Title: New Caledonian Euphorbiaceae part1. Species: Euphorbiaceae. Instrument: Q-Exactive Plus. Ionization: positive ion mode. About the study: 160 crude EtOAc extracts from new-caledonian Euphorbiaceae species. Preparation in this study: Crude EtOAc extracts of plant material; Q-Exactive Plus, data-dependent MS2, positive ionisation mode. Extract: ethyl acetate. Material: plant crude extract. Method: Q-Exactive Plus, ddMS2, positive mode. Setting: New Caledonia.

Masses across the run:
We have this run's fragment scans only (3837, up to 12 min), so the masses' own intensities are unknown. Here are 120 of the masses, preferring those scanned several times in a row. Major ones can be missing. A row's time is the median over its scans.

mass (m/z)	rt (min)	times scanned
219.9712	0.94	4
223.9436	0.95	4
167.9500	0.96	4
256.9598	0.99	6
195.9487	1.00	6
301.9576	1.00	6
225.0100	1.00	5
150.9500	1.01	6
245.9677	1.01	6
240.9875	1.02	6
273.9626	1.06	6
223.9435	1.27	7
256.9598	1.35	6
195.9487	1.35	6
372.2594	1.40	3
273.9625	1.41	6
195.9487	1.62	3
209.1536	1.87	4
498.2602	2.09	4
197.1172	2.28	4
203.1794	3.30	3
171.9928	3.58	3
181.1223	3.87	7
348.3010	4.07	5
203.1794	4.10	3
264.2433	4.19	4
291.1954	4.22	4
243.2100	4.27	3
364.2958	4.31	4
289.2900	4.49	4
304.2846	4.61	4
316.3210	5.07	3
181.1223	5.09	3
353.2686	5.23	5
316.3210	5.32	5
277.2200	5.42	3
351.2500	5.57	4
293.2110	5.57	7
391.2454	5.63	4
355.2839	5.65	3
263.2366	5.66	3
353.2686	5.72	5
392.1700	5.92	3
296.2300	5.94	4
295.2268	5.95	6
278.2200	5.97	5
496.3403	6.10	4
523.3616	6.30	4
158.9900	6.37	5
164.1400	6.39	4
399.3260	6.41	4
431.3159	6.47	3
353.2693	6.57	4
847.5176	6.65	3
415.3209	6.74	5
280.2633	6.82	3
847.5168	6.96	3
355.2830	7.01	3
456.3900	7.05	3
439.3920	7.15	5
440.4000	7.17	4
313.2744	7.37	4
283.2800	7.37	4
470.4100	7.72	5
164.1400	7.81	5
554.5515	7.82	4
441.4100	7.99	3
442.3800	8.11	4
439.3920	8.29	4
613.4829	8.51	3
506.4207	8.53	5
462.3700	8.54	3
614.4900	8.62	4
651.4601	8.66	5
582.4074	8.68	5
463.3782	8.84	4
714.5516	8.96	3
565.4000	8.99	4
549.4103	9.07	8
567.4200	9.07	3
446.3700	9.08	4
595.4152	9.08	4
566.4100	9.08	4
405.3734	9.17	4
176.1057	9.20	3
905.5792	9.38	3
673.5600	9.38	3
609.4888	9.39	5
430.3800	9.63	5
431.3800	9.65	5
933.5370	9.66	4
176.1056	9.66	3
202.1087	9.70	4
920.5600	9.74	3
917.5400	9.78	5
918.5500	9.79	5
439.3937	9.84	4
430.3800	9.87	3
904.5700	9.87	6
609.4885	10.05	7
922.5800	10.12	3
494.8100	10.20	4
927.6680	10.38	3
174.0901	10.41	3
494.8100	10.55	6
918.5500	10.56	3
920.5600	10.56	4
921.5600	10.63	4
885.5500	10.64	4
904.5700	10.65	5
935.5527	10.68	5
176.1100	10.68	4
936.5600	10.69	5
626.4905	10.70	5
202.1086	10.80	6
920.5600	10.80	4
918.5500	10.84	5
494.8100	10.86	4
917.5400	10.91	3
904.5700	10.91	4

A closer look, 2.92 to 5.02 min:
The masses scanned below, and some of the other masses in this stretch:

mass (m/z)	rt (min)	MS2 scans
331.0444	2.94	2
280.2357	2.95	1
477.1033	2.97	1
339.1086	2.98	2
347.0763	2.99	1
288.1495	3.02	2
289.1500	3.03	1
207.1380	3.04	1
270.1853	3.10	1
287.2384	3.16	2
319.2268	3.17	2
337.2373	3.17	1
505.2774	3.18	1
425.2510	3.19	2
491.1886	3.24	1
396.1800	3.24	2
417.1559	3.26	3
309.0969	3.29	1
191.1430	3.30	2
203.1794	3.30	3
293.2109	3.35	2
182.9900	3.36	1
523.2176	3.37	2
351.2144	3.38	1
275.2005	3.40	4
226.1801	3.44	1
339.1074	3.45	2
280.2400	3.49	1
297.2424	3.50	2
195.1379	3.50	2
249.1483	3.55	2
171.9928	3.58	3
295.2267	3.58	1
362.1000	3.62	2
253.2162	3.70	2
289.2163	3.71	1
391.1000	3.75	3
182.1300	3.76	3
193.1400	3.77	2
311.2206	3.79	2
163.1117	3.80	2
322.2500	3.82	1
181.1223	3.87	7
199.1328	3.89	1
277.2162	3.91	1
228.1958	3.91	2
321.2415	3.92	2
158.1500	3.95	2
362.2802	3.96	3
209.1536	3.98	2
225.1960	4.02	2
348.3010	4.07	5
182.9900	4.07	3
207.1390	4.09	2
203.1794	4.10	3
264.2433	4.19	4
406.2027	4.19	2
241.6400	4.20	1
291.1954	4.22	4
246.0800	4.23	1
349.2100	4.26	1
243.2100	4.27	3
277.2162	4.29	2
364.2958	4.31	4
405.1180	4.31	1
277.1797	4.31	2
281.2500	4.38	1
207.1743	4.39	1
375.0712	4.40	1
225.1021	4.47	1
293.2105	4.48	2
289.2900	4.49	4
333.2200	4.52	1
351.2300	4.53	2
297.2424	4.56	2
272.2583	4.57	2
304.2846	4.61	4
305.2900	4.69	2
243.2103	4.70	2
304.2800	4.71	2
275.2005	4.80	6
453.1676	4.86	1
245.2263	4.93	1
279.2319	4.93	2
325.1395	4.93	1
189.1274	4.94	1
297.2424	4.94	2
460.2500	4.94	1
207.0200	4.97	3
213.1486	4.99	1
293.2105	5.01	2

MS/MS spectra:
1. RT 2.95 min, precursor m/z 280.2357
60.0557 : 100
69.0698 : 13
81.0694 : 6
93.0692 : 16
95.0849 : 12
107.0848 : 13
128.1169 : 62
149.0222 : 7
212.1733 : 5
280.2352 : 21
By mass alone: 69.0698 C5H9+.

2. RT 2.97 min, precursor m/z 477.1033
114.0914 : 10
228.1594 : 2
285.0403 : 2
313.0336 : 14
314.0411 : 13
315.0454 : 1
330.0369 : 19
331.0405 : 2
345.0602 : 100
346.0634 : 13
By mass alone: 114.0914 C6H12NO+.

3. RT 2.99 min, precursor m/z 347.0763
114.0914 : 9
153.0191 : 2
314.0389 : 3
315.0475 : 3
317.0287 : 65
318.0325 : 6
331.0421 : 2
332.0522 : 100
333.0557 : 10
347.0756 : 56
By mass alone: 114.0914 C6H12NO+.

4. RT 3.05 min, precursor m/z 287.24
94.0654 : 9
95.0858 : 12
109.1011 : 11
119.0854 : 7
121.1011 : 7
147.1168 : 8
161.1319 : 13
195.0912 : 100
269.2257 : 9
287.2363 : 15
Unassigned.

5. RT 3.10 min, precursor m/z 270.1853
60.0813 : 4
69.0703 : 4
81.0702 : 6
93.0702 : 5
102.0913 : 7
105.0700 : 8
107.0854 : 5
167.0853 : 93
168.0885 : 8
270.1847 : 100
By mass alone: 107.0854 C8H11+, 105.0700 C8H9+, 93.0702 C7H9+, 81.0702 C6H9+.

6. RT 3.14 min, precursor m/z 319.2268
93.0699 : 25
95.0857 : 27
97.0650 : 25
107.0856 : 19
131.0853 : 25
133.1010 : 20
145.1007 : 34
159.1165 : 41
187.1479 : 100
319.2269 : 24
Level 3: C20H30O3 | [M+H]+ | C1(C)CC(CO)C(C)CC2C=C(C)C2CCC(C)=CC(=O)C1=O or isomer The isomer 7-hydroxy-10-(hydroxymethyl)-4,8,11,15-tetramethylbicyclo[11.2.0]pentadeca-4,8,14-trien-6-one (CC1=CC(=O)C(O)C(C)=CC(CO)C(C)CC2C=C(C)C2CC1) fits about as well.
Peaks: 93.0699 C7H9+; 95.0857 C7H11+; 97.0650 C6H9O+; 107.0856 C8H11+; 131.0853 C10H11+; 145.1007 C11H13+; 159.1165 C12H15+; 187.1479 C14H19+; 319.2269 precursor

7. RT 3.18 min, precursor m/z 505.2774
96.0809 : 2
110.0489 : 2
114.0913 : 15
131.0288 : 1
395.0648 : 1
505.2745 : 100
By mass alone: 114.0913 C6H12NO+, 96.0809 C6H10N+.

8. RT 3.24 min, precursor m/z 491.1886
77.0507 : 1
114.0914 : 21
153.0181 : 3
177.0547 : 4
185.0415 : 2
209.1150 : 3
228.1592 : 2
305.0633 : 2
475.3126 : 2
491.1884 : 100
By mass alone: 114.0914 C6H12NO+.

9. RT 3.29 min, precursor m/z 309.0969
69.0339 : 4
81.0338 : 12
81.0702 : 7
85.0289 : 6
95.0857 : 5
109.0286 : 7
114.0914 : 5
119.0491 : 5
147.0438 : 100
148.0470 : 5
Putatively Glucopyranose, 1-O-[(2E)-3-(2-hydroxyphenyl)-1-oxo-2-propen-1-yl]- (C15H18O8, [M+H-H2O]+): C1(O)C(CO)OC(OC(=O)C=Cc2ccccc2O)C(O)C1O Regioisomers cannot be ruled out by MS2.
Peaks: 69.0339 C4H5O+; 81.0338 C5H5O+; 85.0289 C4H5O2+; 109.0286 C6H5O2+; 119.0491 C8H7O+; 147.0438 C9H7O2+

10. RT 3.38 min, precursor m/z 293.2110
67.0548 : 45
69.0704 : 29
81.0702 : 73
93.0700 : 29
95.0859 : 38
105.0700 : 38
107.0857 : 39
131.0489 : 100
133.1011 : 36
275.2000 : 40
Level 4: C18H29O3+.
Peaks: 67.0548 C5H7+; 69.0704 C5H9+; 81.0702 C6H9+; 93.0700 C7H9+; 95.0859 C7H11+; 105.0700 C8H9+; 107.0857 C8H11+; 131.0489 C9H7O+; 275.2000 C18H27O2+ (loss of H2O)

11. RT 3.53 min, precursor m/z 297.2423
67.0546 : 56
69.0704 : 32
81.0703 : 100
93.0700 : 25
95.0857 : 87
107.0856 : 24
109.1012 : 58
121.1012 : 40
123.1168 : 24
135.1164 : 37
FA 18:2;O, C18H32O3, [M+H]+ (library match). Only the carbons, unsaturation and extra oxygens of the chain are known.
Peaks: 67.0546 C5H7+; 69.0704 C5H9+; 81.0703 C6H9+; 93.0700 C7H9+; 95.0857 C7H11+; 107.0856 C8H11+; 109.1012 C8H13+

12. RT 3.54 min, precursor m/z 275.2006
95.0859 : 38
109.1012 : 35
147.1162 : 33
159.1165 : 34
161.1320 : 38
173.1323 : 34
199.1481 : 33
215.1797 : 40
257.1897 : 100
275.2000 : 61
Level 3: C18H26O2 | [M+H]+ | Nandrolone or isomer | C1(=O)C=C2CCC3C(CCC4(C)C(O)CCC34)C2CC1 Could also be (5alpha)-Estrane-3,17-dione (CC12CCC3C4CCC(=O)CC4CCC3C1CCC2=O).
Peaks: 95.0859 C7H11+; 109.1012 C8H13+; 159.1165 C12H15+; 161.1320 C12H17+; 173.1323 C13H17+; 199.1481 C15H19+ (loss of C3H8O2); 257.1897 C18H25O+ (loss of H2O); 275.2000 precursor

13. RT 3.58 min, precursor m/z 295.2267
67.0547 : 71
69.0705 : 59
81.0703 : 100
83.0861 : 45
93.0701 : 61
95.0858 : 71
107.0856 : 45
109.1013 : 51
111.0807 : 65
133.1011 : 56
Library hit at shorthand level: FA 18:3;O | C18H30O3 | [M+H]+. Only the carbons, unsaturation and extra oxygens of the chain are known.
Peaks: 67.0547 C5H7+; 69.0705 C5H9+; 81.0703 C6H9+; 83.0861 C6H11+; 93.0701 C7H9+; 95.0858 C7H11+; 107.0856 C8H11+; 109.1013 C8H13+

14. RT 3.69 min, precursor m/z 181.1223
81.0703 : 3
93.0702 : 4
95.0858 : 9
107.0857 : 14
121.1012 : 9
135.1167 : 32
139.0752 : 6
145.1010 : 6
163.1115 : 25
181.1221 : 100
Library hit: Dihydroactinidiolide; C11H16O2; [M+H]+; CC1(C)CCCC2(C)OC(=O)C=C12. Regioisomers cannot be ruled out by MS2.
Peaks: 81.0703 C6H9+; 93.0702 C7H9+ (loss of C4H8O2); 95.0858 C7H11+ (loss of C4H6O2); 107.0857 C8H11+ (loss of C3H6O2); 139.0752 C8H11O2+ (loss of C3H6); 145.1010 C11H13+ (loss of 2 H2O); 163.1115 C11H15O+ (loss of H2O); 181.1221 precursor

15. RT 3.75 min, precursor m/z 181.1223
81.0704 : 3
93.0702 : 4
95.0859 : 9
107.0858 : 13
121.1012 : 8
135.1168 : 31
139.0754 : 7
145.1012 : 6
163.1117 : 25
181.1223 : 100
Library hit: Dihydroactinidiolide; C11H16O2; [M+H]+; CC1(C)CCCC2(C)OC(=O)C=C12.
Peaks: 81.0704 C6H9+; 93.0702 C7H9+ (loss of C4H8O2); 95.0859 C7H11+ (loss of C4H6O2); 107.0858 C8H11+ (loss of C3H6O2); 139.0754 C8H11O2+ (loss of C3H6); 145.1012 C11H13+ (loss of 2 H2O); 163.1117 C11H15O+ (loss of H2O); 181.1223 precursor

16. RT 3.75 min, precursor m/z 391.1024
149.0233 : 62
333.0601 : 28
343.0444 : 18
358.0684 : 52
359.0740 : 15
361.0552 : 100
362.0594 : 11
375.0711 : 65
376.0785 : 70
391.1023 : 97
Tentative: 5,7-dihydroxy-2-(3-hydroxy-4,5-dimethoxyphenyl)-3,6-dimethoxy-4H-chromen-4-one (C19H18O9, [M+H]+), c1(O)cc2oc(-c3cc(O)c(OC)c(OC)c3)c(OC)c(=O)c2c(O)c1OC, or a close isomer.
Peaks: 149.0233 C8H5O3+; 333.0601 C16H13O8+ (loss of C3H6O); 343.0444 C17H11O8+; 358.0684 C18H14O8+•; 361.0552 C17H13O9+ (loss of C2H6); 375.0711 C18H15O9+ (loss of CH4); 376.0785 C18H16O9+•; 391.1023 precursor

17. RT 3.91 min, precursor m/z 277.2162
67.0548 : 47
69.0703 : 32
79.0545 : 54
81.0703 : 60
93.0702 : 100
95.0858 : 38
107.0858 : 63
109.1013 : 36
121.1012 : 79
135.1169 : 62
C18H30O3, seen as [M+H-H2O]+: FA 18:3;O. Only the carbons, unsaturation and extra oxygens of the chain are known.
Peaks: 67.0548 C5H7+; 69.0703 C5H9+; 79.0545 C6H7+; 81.0703 C6H9+; 93.0702 C7H9+; 95.0858 C7H11+; 107.0858 C8H11+; 109.1013 C8H13+

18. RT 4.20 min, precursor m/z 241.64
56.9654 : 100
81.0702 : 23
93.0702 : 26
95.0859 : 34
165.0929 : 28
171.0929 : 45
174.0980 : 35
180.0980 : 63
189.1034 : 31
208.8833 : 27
No annotation.

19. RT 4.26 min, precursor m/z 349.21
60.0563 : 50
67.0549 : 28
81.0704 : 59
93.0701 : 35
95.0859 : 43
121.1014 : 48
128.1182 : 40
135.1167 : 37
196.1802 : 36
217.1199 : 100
By mass alone: 128.1182 C6H14N3+, 95.0859 C7H11+, 93.0701 C7H9+, 81.0704 C6H9+, 67.0549 C5H7+.

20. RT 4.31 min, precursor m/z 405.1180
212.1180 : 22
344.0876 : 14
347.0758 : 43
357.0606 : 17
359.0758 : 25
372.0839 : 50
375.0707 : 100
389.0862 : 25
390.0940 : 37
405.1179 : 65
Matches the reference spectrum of 5,7-dihydroxy-3,6-dimethoxy-2-(3,4,5-trimethoxyphenyl)-4H-chromen-4-one. Formula C20H20O9, ion [M+H]+, structure COc1cc(-c2oc3cc(O)c(OC)c(O)c3c(=O)c2OC)cc(OC)c1OC. No standard was run, so an isomer is possible.
Peaks: 347.0758 C17H15O8+ (loss of C3H6O); 357.0606 C18H13O8+; 359.0758 C18H15O8+ (loss of C2H6O); 372.0839 C19H16O8+•; 375.0707 C18H15O9+ (loss of C2H6); 389.0862 C19H17O9+ (loss of CH4); 390.0940 C19H18O9+•; 405.1179 precursor

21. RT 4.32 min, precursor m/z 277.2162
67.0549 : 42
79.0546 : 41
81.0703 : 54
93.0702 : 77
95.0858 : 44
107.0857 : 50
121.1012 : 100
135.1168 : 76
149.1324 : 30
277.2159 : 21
Lipid FA 18:3;O (C18H30O3, [M+H-H2O]+), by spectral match. Only the carbons, unsaturation and extra oxygens of the chain are known.
Peaks: 67.0549 C5H7+; 79.0546 C6H7+; 81.0703 C6H9+; 93.0702 C7H9+; 95.0858 C7H11+; 107.0857 C8H11+; 149.1324 C11H17+; 277.2159 precursor

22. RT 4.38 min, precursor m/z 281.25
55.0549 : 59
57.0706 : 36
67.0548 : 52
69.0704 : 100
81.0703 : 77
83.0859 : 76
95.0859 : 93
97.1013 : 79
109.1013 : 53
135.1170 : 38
By mass alone: 81.0703 C6H9+, 69.0704 C5H9+, 67.0548 C5H7+, 57.0706 C4H9+, 55.0549 C4H7+.

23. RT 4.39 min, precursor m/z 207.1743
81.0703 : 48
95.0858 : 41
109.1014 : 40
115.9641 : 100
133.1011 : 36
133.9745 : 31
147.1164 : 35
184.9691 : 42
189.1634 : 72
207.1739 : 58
By mass alone: 109.1014 C8H13+, 95.0858 C7H11+, 81.0703 C6H9+.

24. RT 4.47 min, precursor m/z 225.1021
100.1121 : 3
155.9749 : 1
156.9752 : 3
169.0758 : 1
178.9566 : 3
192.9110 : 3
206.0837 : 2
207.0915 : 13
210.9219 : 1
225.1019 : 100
By mass alone: 100.1121 C6H14N+.

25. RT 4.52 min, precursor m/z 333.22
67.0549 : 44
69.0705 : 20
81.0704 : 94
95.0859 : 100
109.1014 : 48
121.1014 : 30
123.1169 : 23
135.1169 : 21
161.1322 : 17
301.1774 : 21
By mass alone: 161.1322 C12H17+, 109.1014 C8H13+, 95.0859 C7H11+, 81.0704 C6H9+, 69.0705 C5H9+, 67.0549 C5H7+.

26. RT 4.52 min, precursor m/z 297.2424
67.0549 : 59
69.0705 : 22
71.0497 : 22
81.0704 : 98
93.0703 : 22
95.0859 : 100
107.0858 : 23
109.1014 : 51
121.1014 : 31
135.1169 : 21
FA 18:2;O, C18H32O3, [M+H]+ (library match). Only the carbons, unsaturation and extra oxygens of the chain are known.
Peaks: 67.0549 C5H7+; 69.0705 C5H9+; 71.0497 C4H7O+; 81.0704 C6H9+; 93.0703 C7H9+; 95.0859 C7H11+; 107.0858 C8H11+; 109.1014 C8H13+

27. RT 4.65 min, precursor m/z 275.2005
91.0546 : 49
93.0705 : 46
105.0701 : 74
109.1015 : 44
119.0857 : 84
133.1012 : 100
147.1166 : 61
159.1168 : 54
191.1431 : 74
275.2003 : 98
FA 18:4;O, C18H28O3, [M+H-H2O]+ (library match).
Peaks: 91.0546 C7H7+; 93.0705 C7H9+; 105.0701 C8H9+; 109.1015 C8H13+; 119.0857 C9H11+; 159.1168 C12H15+; 275.2003 precursor

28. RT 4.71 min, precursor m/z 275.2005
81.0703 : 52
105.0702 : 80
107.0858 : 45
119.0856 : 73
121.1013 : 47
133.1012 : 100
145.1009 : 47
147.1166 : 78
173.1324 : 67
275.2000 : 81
C18H28O3, seen as [M+H-H2O]+: FA 18:4;O.
Peaks: 81.0703 C6H9+; 105.0702 C8H9+; 107.0858 C8H11+; 119.0856 C9H11+; 145.1009 C11H13+; 173.1324 C13H17+; 275.2000 precursor

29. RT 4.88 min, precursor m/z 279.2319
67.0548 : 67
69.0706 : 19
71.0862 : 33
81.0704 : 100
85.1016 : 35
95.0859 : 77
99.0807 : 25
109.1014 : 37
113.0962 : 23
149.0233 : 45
FA 18:2;O, C18H32O3, [M+H-H2O]+ (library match). The places of the oxygens and of any double bond are not determined.
Peaks: 67.0548 C5H7+; 69.0706 C5H9+; 71.0862 C5H11+; 81.0704 C6H9+; 85.1016 C6H13+; 95.0859 C7H11+; 99.0807 C6H11O+; 109.1014 C8H13+; 113.0962 C7H13O+

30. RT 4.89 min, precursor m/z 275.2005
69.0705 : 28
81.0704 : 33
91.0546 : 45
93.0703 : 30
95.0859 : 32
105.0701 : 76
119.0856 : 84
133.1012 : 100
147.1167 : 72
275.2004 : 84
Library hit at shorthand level: FA 18:4;O | C18H28O3 | [M+H-H2O]+.
Peaks: 69.0705 C5H9+; 81.0704 C6H9+; 91.0546 C7H7+; 93.0703 C7H9+; 95.0859 C7H11+; 105.0701 C8H9+; 119.0856 C9H11+; 275.2004 precursor

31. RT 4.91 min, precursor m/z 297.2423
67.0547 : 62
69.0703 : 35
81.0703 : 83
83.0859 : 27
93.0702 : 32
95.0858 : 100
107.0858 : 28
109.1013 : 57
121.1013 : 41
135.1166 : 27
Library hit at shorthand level: FA 18:2;O | C18H32O3 | [M+H]+.
Peaks: 67.0547 C5H7+; 69.0703 C5H9+; 81.0703 C6H9+; 83.0859 C6H11+; 93.0702 C7H9+; 95.0858 C7H11+; 107.0858 C8H11+; 109.1013 C8H13+

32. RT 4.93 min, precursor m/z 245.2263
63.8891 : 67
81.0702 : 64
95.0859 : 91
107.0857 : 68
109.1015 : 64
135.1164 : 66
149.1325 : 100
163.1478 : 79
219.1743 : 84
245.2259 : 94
By mass alone: 163.1478 C12H19+, 149.1325 C11H17+, 109.1015 C8H13+, 107.0857 C8H11+, 95.0859 C7H11+, 81.0702 C6H9+.

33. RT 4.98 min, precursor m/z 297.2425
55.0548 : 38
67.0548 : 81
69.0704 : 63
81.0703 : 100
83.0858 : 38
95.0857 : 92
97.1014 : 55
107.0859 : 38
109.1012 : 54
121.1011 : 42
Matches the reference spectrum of FA 18:2;O: C18H32O3, ion [M+H]+. The places of the oxygens and of any double bond are not determined.
Peaks: 55.0548 C4H7+; 67.0548 C5H7+; 69.0704 C5H9+; 81.0703 C6H9+; 83.0858 C6H11+; 95.0857 C7H11+; 97.1014 C7H13+; 107.0859 C8H11+; 109.1012 C8H13+

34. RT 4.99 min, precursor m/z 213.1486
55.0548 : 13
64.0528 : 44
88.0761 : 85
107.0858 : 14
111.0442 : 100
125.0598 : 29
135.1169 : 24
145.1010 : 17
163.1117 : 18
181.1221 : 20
By mass alone: 125.0598 C7H9O2+, 111.0442 C6H7O2+, 107.0858 C8H11+, 55.0548 C4H7+.

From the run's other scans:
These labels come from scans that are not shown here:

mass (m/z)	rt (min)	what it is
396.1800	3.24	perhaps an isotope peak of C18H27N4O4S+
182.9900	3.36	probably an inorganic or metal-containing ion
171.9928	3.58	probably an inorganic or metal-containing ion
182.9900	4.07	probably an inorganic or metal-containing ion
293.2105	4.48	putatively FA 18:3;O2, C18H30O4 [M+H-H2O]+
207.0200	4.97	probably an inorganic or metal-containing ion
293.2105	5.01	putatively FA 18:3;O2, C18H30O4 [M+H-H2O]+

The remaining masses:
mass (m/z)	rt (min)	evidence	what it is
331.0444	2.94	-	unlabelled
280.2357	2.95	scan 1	unlabelled
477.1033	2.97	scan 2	unlabelled
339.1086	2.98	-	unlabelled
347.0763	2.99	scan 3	unlabelled
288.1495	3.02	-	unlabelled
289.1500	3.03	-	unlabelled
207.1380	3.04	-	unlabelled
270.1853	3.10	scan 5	unlabelled
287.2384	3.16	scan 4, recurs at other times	unlabelled (perhaps background, or a peak's tail)
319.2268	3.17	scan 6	tentatively CC1=CC(=O)C(=O)C(C)CC(CO)C(C)CC2C=C(C)C2CC1 or an isomer, C20H30O3 [M+H]+
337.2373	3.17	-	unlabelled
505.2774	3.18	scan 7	unlabelled
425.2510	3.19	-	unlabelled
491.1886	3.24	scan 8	unlabelled
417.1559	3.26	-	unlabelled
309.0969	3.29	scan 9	putatively Glucopyranose, 1-O-[(2E)-3-(2-hydroxyphenyl)-1-oxo-2-propen-1-yl]- or an isomer, C15H18O8 [M+H-H2O]+
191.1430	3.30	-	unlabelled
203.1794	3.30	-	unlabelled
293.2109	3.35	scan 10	C18H29O3+
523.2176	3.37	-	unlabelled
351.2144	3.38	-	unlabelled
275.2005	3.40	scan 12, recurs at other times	tentatively Nandrolone or an isomer, C18H26O2 [M+H]+ (perhaps background, or a peak's tail)
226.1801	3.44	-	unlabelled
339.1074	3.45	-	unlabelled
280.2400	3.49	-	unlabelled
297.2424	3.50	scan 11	putatively FA 18:2;O, C18H32O3 [M+H]+
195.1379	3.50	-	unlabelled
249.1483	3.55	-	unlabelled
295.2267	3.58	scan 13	putatively FA 18:3;O, C18H30O3 [M+H]+
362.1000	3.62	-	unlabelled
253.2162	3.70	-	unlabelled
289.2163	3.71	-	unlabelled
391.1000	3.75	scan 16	tentatively 5,7-dihydroxy-2-(3-hydroxy-4,5-dimethoxyphenyl)-3,6-dimethoxy-4H-chromen-4-one or an isomer, C19H18O9 [M+H]+
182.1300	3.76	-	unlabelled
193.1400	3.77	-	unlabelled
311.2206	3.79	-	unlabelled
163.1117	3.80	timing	probably [M+H-H2O]+ of the molecule that gives 181.1223 (putatively Dihydroactinidiolide)
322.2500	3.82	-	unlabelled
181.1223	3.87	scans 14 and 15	putatively Dihydroactinidiolide, C11H16O2 [M+H]+
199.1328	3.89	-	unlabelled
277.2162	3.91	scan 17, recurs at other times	putatively FA 18:3;O, C18H30O3 [M+H-H2O]+ (perhaps background, or a peak's tail)
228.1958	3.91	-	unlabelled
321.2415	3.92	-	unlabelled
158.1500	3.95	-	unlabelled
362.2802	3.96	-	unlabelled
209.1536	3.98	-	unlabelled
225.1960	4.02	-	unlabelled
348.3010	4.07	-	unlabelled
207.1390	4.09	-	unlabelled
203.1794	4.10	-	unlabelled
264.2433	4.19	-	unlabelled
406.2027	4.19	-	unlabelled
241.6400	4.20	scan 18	unlabelled
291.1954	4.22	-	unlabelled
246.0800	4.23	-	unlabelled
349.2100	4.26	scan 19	unlabelled
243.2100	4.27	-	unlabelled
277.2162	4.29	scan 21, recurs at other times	putatively FA 18:3;O, C18H30O3 [M+H-H2O]+ (perhaps background, or a peak's tail)
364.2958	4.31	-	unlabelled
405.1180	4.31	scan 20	putatively 5,7-dihydroxy-3,6-dimethoxy-2-(3,4,5-trimethoxyphenyl)-4H-chromen-4-one, C20H20O9 [M+H]+
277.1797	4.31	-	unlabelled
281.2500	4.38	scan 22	unlabelled
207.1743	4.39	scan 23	unlabelled
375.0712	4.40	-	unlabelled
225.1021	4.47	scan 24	unlabelled
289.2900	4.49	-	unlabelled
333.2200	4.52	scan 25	unlabelled
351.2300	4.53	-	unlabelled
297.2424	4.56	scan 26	putatively FA 18:2;O, C18H32O3 [M+H]+
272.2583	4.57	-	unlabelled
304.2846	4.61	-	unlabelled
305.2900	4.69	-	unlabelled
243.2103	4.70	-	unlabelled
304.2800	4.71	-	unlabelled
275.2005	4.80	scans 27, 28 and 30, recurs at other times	putatively FA 18:4;O, C18H28O3 [M+H-H2O]+ (perhaps background, or a peak's tail)
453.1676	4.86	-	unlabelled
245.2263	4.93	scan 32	unlabelled
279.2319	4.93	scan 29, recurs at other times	putatively FA 18:2;O, C18H32O3 [M+H-H2O]+ (perhaps background, or a peak's tail)
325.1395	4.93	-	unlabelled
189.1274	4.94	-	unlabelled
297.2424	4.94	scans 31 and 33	putatively FA 18:2;O, C18H32O3 [M+H]+
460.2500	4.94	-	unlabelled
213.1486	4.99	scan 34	unlabelled

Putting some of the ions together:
- At 3.87 min, 2 masses probably come from one molecule, putatively Dihydroactinidiolide (C11H16O2): 181.1223 [M+H]+ and 163.1117 [M+H-H2O]+.